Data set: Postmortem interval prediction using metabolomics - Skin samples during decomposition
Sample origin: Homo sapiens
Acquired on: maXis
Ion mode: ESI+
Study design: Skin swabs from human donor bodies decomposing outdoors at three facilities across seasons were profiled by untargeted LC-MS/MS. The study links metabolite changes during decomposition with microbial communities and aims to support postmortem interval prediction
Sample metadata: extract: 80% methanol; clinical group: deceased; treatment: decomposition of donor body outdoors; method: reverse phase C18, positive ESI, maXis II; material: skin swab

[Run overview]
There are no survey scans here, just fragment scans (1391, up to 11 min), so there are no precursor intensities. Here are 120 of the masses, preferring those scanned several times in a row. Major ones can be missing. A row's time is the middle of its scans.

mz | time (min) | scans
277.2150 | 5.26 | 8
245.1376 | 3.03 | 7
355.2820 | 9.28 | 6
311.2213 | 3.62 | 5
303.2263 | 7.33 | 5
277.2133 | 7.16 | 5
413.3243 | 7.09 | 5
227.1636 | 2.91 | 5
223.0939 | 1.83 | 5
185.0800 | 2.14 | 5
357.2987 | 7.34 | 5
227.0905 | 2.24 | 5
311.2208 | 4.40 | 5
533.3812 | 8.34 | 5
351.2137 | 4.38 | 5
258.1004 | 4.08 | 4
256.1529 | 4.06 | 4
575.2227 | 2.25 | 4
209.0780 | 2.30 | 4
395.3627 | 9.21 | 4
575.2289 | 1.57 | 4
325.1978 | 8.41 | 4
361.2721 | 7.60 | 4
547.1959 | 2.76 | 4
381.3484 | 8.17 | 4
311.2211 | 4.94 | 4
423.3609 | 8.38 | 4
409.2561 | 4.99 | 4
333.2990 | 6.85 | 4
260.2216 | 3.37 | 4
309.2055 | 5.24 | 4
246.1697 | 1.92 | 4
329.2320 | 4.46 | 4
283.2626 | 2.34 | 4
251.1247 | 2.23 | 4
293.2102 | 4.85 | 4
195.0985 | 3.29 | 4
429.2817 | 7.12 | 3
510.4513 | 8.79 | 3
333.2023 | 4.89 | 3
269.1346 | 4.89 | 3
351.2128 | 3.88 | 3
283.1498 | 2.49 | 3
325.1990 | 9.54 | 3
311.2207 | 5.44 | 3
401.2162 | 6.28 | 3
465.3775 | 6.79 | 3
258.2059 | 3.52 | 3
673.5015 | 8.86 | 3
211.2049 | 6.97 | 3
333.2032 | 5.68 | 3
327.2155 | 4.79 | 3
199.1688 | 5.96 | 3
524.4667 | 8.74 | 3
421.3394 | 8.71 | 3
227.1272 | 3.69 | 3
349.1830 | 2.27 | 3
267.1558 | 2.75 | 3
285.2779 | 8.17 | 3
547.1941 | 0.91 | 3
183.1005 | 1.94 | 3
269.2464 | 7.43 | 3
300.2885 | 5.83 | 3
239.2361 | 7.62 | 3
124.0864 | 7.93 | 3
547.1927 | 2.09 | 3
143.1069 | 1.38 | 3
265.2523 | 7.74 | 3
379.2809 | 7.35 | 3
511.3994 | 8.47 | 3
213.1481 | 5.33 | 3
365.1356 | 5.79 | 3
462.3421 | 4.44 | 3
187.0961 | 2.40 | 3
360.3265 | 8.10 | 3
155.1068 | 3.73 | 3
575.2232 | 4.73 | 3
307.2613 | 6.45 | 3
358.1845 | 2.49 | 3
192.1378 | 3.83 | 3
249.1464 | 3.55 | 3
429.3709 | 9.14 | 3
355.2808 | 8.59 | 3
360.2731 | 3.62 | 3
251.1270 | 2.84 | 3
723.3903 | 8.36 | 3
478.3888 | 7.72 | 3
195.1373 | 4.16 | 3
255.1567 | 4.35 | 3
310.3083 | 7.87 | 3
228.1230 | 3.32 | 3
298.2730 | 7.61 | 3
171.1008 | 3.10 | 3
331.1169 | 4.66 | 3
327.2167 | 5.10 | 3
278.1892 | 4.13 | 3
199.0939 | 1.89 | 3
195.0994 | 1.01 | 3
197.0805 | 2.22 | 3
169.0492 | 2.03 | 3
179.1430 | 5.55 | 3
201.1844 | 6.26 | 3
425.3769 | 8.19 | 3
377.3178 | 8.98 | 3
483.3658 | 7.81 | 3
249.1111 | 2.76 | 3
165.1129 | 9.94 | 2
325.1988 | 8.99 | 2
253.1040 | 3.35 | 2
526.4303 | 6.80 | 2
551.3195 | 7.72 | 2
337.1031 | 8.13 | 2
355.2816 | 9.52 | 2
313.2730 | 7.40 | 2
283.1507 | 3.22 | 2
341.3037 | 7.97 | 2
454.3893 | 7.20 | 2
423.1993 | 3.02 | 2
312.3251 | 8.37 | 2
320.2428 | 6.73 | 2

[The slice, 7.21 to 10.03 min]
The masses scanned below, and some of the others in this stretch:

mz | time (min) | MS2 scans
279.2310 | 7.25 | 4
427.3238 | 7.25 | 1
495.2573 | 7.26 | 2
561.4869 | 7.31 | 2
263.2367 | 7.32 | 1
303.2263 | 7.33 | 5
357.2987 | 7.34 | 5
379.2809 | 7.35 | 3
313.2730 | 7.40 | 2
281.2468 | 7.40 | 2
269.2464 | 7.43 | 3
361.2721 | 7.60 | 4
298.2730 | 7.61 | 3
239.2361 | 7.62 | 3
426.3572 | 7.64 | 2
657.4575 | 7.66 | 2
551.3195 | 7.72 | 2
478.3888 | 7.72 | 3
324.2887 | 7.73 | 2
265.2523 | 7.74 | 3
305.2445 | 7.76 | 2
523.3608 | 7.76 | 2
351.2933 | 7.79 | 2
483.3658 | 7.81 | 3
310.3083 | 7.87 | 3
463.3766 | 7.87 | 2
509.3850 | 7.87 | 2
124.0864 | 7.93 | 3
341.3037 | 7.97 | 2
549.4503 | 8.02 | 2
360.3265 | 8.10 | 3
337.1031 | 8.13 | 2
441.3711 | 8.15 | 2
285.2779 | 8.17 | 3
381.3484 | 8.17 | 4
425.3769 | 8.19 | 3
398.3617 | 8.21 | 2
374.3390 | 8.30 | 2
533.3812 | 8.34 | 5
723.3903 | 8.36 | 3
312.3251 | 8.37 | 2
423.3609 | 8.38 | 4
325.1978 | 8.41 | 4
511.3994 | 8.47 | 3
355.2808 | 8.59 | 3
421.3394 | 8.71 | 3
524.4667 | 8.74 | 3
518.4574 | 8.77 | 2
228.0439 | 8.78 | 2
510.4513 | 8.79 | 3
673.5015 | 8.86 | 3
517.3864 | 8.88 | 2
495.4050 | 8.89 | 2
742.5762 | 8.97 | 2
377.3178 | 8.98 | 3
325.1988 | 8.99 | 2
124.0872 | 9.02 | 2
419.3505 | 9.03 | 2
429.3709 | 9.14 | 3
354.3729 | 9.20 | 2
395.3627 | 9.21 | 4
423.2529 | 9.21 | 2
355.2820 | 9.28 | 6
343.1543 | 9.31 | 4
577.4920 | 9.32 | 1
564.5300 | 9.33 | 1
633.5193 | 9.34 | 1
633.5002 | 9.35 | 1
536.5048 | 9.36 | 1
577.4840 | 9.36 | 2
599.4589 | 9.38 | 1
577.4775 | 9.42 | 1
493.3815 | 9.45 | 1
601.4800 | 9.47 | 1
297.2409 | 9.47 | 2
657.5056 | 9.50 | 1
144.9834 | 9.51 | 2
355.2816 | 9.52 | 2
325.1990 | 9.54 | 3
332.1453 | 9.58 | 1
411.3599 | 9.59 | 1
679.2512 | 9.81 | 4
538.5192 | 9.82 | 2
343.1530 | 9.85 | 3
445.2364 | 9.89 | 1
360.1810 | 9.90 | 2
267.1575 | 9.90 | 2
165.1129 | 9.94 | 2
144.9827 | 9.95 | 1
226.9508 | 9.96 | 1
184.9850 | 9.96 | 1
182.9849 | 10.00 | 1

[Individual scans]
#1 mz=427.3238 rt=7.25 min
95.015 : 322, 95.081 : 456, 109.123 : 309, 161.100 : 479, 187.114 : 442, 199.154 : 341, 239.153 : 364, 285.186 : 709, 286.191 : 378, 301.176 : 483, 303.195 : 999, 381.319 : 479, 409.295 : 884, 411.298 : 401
Tentative composition C28H43O3+. This scan alone may not settle the call.

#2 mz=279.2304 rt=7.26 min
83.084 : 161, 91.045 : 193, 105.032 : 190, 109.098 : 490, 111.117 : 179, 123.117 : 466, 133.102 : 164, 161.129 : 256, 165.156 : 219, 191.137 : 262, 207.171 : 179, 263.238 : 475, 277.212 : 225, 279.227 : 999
Low-mass fragments fit 133.102 C10H13+, 123.117 C9H15+, 111.117 C8H15+, 83.084 C6H11+. No formula scored well. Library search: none.

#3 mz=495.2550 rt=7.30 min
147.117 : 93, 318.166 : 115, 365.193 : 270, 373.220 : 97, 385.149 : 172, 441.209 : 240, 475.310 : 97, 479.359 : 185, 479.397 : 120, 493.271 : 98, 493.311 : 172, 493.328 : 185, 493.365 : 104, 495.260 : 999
Low-mass fragments fit 147.117 C11H15+. No formula scored well. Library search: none.

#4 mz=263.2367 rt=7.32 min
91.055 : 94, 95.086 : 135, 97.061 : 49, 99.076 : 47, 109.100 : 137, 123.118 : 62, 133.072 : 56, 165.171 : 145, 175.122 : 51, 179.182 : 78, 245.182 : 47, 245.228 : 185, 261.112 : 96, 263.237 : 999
Tentative composition C18H31O+.

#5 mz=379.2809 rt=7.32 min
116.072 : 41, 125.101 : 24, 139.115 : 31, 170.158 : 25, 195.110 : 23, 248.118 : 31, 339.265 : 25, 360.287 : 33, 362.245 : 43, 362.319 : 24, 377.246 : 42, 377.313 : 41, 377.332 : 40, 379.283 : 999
Tentative composition C21H40NaO4+. This ion alone may not settle the call.

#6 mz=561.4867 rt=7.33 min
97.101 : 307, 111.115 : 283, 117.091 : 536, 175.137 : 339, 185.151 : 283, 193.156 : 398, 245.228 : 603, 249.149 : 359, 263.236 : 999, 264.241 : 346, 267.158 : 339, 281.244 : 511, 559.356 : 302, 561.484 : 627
Tentative composition C36H65O4+.

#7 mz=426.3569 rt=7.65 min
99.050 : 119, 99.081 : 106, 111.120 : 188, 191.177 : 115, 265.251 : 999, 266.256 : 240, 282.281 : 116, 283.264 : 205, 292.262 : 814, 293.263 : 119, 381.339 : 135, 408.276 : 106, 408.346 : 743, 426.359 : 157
The ion is C25H48NO4+. Confidence 0.99.
Assigned peaks:
  99.081 = C6H11O+
  265.251 = C18H33O+ (C7H15NO3 lost)
  282.281 = C18H36NO+ (C7H12O3 lost)
  283.264 = C18H35O2+ (C7H13NO2 lost)
  292.262 = C19H34NO+ (C6H14O3 lost)
  381.339 = C24H45O3+ (CH3NO lost)
  408.346 = C25H46NO3+ (H2O lost)
  426.359 = C25H48NO4+ precursor

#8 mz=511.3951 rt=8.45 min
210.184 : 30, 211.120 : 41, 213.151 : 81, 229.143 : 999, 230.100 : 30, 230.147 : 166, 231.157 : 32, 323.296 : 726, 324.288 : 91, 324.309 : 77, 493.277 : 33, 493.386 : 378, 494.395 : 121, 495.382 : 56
Likely formula C30H54O6 ([M+H]+, ion C30H55O6+). Confidence 0.94. Likely class: Fatty Acyls.
Chance of each structure for C30H54O6 [M+H]+:
  5% CCCCCCCCC=CCCCCCCCC(=O)OCC(C)OC(=O)CCCCCCCC(=O)O (in silico)
  5% CCCCCCCCC=CCCCCCCCC(=O)OCCCOC(=O)CCCCCCCC(=O)O (in silico)
  4% CCCCCCCCC=CCCCCCCCC(=O)OC(C)COC(=O)CCCCCCCC(=O)O (in silico)
  86% something else
Assigned peaks:
  213.151 = C12H21O3+
  229.143 = C12H21O4+
  323.296 = C21H39O2+ (C9H16O4 lost)
  493.386 = C30H53O5+ (H2O lost)

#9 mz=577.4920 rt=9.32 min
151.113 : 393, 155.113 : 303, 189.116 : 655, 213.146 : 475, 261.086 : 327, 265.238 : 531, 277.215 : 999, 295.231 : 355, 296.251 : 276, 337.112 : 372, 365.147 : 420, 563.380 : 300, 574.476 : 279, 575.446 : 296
Low-mass fragments fit 151.113 C10H15O+. No formula scored well. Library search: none.

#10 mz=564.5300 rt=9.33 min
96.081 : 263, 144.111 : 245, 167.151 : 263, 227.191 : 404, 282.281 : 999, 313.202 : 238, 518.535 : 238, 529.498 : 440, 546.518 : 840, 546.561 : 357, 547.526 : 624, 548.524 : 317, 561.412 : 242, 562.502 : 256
Tentative composition C36H70NO3+. This scan alone may not settle the call.

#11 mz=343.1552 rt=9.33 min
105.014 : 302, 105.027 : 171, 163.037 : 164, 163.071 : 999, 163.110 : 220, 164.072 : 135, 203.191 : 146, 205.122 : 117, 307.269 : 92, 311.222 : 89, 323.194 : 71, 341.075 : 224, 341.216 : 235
Tentative composition C20H23O5+. This scan alone may not settle the call. Much of the strong signal is not assigned to this ion.

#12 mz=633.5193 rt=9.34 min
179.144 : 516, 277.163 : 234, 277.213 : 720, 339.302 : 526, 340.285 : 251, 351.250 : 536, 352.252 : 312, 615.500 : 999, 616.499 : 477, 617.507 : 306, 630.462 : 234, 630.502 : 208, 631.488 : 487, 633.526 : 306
Neutral losses: NH3 to 616.499. No formula scored well. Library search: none.

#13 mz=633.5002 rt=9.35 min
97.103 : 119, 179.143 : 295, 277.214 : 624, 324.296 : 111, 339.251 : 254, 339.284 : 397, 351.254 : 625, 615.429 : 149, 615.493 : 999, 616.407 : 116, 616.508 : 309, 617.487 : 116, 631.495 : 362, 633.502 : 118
Tentative composition C34H69N2O8+. This scan alone may not settle the call. Confidence 0.72.
Chance of each structure for C34H68N2O8 [M+H]+:
  30% rhizochalin, CC(N)C(O)CCCCCCCC(=O)CCCCCCCCCCCCCCC(OC1OC(CO)C(O)C(O)C1O)C(C)N
  3% CC(N)C(O)CCCCCCCCCCCCCCC(=O)CCCCCCCC(OC1OC(CO)C(O)C(O)C1O)C(C)N
  67% something else
Assigned peaks:
  97.103 = C7H13+
  179.143 = C12H19O+
  615.493 = C34H67N2O7+ (H2O lost)
  633.502 = C34H69N2O8+ precursor

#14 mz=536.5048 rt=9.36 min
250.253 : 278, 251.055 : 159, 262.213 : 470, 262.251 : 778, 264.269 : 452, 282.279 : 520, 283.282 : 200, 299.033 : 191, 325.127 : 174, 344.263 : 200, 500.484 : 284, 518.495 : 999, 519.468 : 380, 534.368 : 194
Cer 34:2;O2, C34H65NO3, [M+H]+; ceramide by its class-specific fragments. Sum composition; the individual chains are not resolved.
Assigned peaks:
  250.253 = C17H32N+
  262.251 = C18H32N+
  264.269 = C18H34N+
  282.279 = C18H36NO+
  500.484 = C34H62NO+ (2 H2O lost)
  518.495 = C34H64NO2+ (H2O lost)

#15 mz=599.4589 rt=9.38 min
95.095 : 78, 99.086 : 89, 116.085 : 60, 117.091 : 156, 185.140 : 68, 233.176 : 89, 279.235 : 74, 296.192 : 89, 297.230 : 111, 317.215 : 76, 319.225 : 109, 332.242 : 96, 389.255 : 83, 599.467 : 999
Tentative composition C38H63O5+. This scan alone may not settle the call.

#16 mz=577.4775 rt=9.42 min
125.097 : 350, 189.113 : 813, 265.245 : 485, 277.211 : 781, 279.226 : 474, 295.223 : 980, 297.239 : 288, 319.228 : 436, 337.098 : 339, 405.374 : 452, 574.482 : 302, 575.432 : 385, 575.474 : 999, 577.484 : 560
The ion is C36H65O5+. This scan alone may not settle the call. Much of the strong signal is not assigned to this ion.

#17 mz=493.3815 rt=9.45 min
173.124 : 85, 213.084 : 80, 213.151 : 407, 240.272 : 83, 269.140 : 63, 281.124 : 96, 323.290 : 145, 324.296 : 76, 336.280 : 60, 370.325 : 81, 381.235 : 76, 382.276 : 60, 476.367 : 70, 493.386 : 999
Tentative composition C28H54NaO5+. This scan alone may not settle the call.

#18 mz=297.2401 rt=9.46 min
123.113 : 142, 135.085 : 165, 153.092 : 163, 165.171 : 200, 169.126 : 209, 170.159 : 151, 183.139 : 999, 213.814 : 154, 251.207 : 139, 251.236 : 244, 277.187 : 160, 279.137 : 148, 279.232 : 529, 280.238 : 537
A weak lead: FA 18:2;O, C18H32O3, [M+H]+. This scan alone may not settle the call. Confidence 0.59.
Assigned peaks:
  153.092 = C9H13O2+ (C9H20O lost)
  183.139 = C11H19O2+ (C7H14O lost)
  251.236 = C17H31O+ (CH2O2 lost)
  279.232 = C18H31O2+ (H2O lost)

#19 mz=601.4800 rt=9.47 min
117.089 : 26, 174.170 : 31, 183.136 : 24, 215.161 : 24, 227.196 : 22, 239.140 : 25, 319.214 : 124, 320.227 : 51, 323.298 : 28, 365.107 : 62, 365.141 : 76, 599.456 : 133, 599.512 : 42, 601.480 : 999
Tentative composition C36H66NaO5+. This ion alone may not settle the call.

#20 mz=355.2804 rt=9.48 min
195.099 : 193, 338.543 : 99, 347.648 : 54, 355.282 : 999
Tentative composition C21H39O4+. This scan alone may not settle the call.

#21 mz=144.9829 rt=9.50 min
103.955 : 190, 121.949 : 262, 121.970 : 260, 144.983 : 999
Tentative composition C5H2N2NaS+. This scan alone may not settle the call.

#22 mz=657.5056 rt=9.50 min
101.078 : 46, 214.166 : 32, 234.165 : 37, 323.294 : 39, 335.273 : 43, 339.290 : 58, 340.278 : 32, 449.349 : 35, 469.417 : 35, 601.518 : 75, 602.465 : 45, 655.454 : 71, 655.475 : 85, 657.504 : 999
Tentative composition C39H70NaO6+. This ion alone may not settle the call.

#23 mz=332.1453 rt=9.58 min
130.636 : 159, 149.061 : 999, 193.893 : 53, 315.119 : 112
The ion is C18H22NO5+. This scan alone may not settle the call. Confidence 0.93.
Assigned peaks:
  149.061 = C9H9O2+ (C9H13NO3 lost)
  315.119 = C18H19O5+ (NH3 lost)

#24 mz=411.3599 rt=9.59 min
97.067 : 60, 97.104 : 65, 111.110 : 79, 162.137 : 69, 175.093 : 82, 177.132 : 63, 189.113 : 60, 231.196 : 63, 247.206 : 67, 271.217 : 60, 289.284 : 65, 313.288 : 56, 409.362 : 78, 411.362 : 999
Tentative composition C29H47O+. This scan alone may not settle the call.

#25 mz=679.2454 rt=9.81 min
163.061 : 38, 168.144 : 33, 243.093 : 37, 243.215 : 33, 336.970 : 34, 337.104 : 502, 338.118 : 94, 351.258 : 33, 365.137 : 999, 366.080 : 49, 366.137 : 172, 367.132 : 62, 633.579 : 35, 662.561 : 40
Tentative formulas, best first: C33H40N2NaO12+ 0.10. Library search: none.

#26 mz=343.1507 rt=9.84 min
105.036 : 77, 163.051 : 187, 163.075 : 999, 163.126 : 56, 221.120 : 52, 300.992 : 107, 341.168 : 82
[M+H]+ of C20H22O5, probably Di(propylene glycol) dibenzoate, CC(COCC(C)OC(=O)c1ccccc1)OC(=O)c1ccccc1. Confidence 0.82.
Chance of each structure for C20H22O5 [M+H]+:
  82% Di(propylene glycol) dibenzoate, CC(COCC(C)OC(=O)c1ccccc1)OC(=O)c1ccccc1
  18% something else
Assigned peaks:
  163.075 = C10H11O2+ from *CC(C)OC(=O)c1ccccc1

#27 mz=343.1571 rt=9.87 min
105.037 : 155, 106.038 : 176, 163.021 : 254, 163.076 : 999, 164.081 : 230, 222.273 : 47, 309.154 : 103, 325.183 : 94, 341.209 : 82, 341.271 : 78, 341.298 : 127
Tentative composition C20H23O5+. This scan alone may not settle the call.

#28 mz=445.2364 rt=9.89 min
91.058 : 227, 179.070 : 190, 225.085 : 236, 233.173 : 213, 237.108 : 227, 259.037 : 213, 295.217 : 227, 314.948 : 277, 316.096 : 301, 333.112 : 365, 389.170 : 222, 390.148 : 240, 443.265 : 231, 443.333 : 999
Tentative composition C20H39NaO7P+. This scan alone may not settle the call.

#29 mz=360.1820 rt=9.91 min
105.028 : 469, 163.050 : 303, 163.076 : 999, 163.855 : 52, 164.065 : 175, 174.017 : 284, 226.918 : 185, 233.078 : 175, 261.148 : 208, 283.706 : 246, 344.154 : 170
The ion is C20H26NO5+. This scan alone may not settle the call.

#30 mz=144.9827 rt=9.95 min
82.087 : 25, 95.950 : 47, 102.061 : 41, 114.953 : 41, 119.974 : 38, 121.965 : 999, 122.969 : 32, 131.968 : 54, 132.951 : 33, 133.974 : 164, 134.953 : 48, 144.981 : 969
Likely inorganic or metal-containing ion. Confidence 0.80.

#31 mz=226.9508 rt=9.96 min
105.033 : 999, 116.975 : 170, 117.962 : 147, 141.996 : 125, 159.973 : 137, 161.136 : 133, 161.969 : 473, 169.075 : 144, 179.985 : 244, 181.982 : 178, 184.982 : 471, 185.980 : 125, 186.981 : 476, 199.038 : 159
Likely salt cluster ion. This scan alone may not settle the call. Confidence 0.76.

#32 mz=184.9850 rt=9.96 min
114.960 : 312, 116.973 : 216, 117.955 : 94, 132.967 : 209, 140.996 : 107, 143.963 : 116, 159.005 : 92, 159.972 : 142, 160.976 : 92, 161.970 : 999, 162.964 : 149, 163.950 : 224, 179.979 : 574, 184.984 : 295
Likely inorganic or metal-containing ion. This scan alone may not settle the call. Confidence 0.78.

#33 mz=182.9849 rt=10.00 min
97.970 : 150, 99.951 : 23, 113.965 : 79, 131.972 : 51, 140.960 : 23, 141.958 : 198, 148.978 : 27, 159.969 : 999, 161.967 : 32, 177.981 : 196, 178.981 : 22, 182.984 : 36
Likely inorganic or metal-containing ion. Confidence 0.80.

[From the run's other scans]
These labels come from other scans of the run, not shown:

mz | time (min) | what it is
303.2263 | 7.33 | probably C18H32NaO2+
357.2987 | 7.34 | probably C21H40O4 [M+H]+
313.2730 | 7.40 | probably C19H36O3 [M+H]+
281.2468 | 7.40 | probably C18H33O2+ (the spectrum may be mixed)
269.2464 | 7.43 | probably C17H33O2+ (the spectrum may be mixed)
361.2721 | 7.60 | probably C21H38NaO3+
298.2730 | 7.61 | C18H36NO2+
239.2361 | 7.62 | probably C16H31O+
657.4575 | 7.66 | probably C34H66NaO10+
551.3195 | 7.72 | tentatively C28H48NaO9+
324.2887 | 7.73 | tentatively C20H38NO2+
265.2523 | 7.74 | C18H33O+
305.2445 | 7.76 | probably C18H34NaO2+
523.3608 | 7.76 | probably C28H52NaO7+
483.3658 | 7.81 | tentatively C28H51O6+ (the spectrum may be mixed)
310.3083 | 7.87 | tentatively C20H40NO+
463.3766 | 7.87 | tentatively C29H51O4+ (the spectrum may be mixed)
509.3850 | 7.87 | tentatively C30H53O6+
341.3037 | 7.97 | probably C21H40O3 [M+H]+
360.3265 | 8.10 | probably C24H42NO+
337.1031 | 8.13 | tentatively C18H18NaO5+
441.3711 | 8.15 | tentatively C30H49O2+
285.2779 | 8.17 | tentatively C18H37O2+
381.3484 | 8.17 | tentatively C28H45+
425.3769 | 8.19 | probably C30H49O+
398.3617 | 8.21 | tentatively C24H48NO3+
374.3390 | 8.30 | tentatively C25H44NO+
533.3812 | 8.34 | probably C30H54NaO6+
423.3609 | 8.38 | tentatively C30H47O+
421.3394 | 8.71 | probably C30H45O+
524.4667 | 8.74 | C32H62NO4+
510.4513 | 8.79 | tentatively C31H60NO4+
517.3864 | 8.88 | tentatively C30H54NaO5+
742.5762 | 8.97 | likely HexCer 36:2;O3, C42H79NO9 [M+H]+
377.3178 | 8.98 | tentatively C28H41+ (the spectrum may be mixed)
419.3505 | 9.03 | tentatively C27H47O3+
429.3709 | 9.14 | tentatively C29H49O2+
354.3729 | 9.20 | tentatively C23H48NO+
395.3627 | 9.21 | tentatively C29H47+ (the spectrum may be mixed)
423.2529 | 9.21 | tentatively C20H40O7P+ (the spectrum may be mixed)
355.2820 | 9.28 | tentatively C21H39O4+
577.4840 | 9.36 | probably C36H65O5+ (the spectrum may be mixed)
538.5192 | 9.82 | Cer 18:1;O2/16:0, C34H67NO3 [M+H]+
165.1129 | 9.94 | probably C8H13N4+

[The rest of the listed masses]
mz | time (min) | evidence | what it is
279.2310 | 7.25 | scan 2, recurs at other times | no label (perhaps background, or a peak's tail)
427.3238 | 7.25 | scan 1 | tentatively C28H43O3+
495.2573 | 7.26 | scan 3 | no label
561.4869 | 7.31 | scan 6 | tentatively C36H65O4+
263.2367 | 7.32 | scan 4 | tentatively C18H31O+
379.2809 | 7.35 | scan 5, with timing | probably [M+Na]+ of the molecule that gives 357.2987 (C21H40O4)
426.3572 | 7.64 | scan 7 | C25H48NO4+
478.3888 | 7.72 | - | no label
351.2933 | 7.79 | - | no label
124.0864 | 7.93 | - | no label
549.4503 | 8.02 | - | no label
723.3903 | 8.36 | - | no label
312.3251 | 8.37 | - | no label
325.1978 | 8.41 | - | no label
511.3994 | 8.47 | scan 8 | probably C30H54O6 [M+H]+
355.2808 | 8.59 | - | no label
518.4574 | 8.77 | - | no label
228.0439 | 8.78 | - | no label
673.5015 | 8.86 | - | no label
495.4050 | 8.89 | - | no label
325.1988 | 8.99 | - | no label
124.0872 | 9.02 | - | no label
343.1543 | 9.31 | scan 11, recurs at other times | tentatively C20H23O5+ (the spectrum may be mixed) (perhaps background, or a peak's tail)
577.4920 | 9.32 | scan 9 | no label
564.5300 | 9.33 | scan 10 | tentatively C36H70NO3+
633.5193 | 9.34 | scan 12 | no label
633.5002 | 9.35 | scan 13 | tentatively C34H69N2O8+
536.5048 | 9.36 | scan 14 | Cer 34:2;O2, C34H65NO3 [M+H]+
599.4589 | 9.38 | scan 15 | tentatively C38H63O5+
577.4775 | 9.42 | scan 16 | probably C36H65O5+ (the spectrum may be mixed)
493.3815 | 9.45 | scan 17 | tentatively C28H54NaO5+
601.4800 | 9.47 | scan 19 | tentatively C36H66NaO5+
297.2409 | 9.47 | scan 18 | tentatively FA 18:2;O, C18H32O3 [M+H]+
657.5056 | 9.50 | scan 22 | tentatively C39H70NaO6+
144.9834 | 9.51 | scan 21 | tentatively C5H2N2NaS+
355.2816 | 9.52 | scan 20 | tentatively C21H39O4+
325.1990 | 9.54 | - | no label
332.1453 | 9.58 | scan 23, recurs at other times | probably C18H22NO5+ (perhaps background, or a peak's tail)
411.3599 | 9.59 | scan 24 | tentatively C29H47O+
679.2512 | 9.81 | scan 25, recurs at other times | no label (perhaps background, or a peak's tail)
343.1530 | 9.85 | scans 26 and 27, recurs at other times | likely Di(propylene glycol) dibenzoate, C20H22O5 [M+H]+, usually a lab contaminant (perhaps background, or a peak's tail)
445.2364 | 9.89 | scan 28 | tentatively C20H39NaO7P+
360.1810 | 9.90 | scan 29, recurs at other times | probably C20H26NO5+ (perhaps background, or a peak's tail)
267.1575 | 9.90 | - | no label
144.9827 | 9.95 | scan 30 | probably an inorganic or metal-containing ion
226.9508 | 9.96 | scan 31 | probably a salt cluster ion
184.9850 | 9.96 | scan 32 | probably an inorganic or metal-containing ion
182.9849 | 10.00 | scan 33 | probably an inorganic or metal-containing ion

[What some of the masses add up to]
- At 7.34 min, 2 masses probably come from one molecule, C21H40O4: 357.2987 [M+H]+ and 379.2809 [M+Na]+.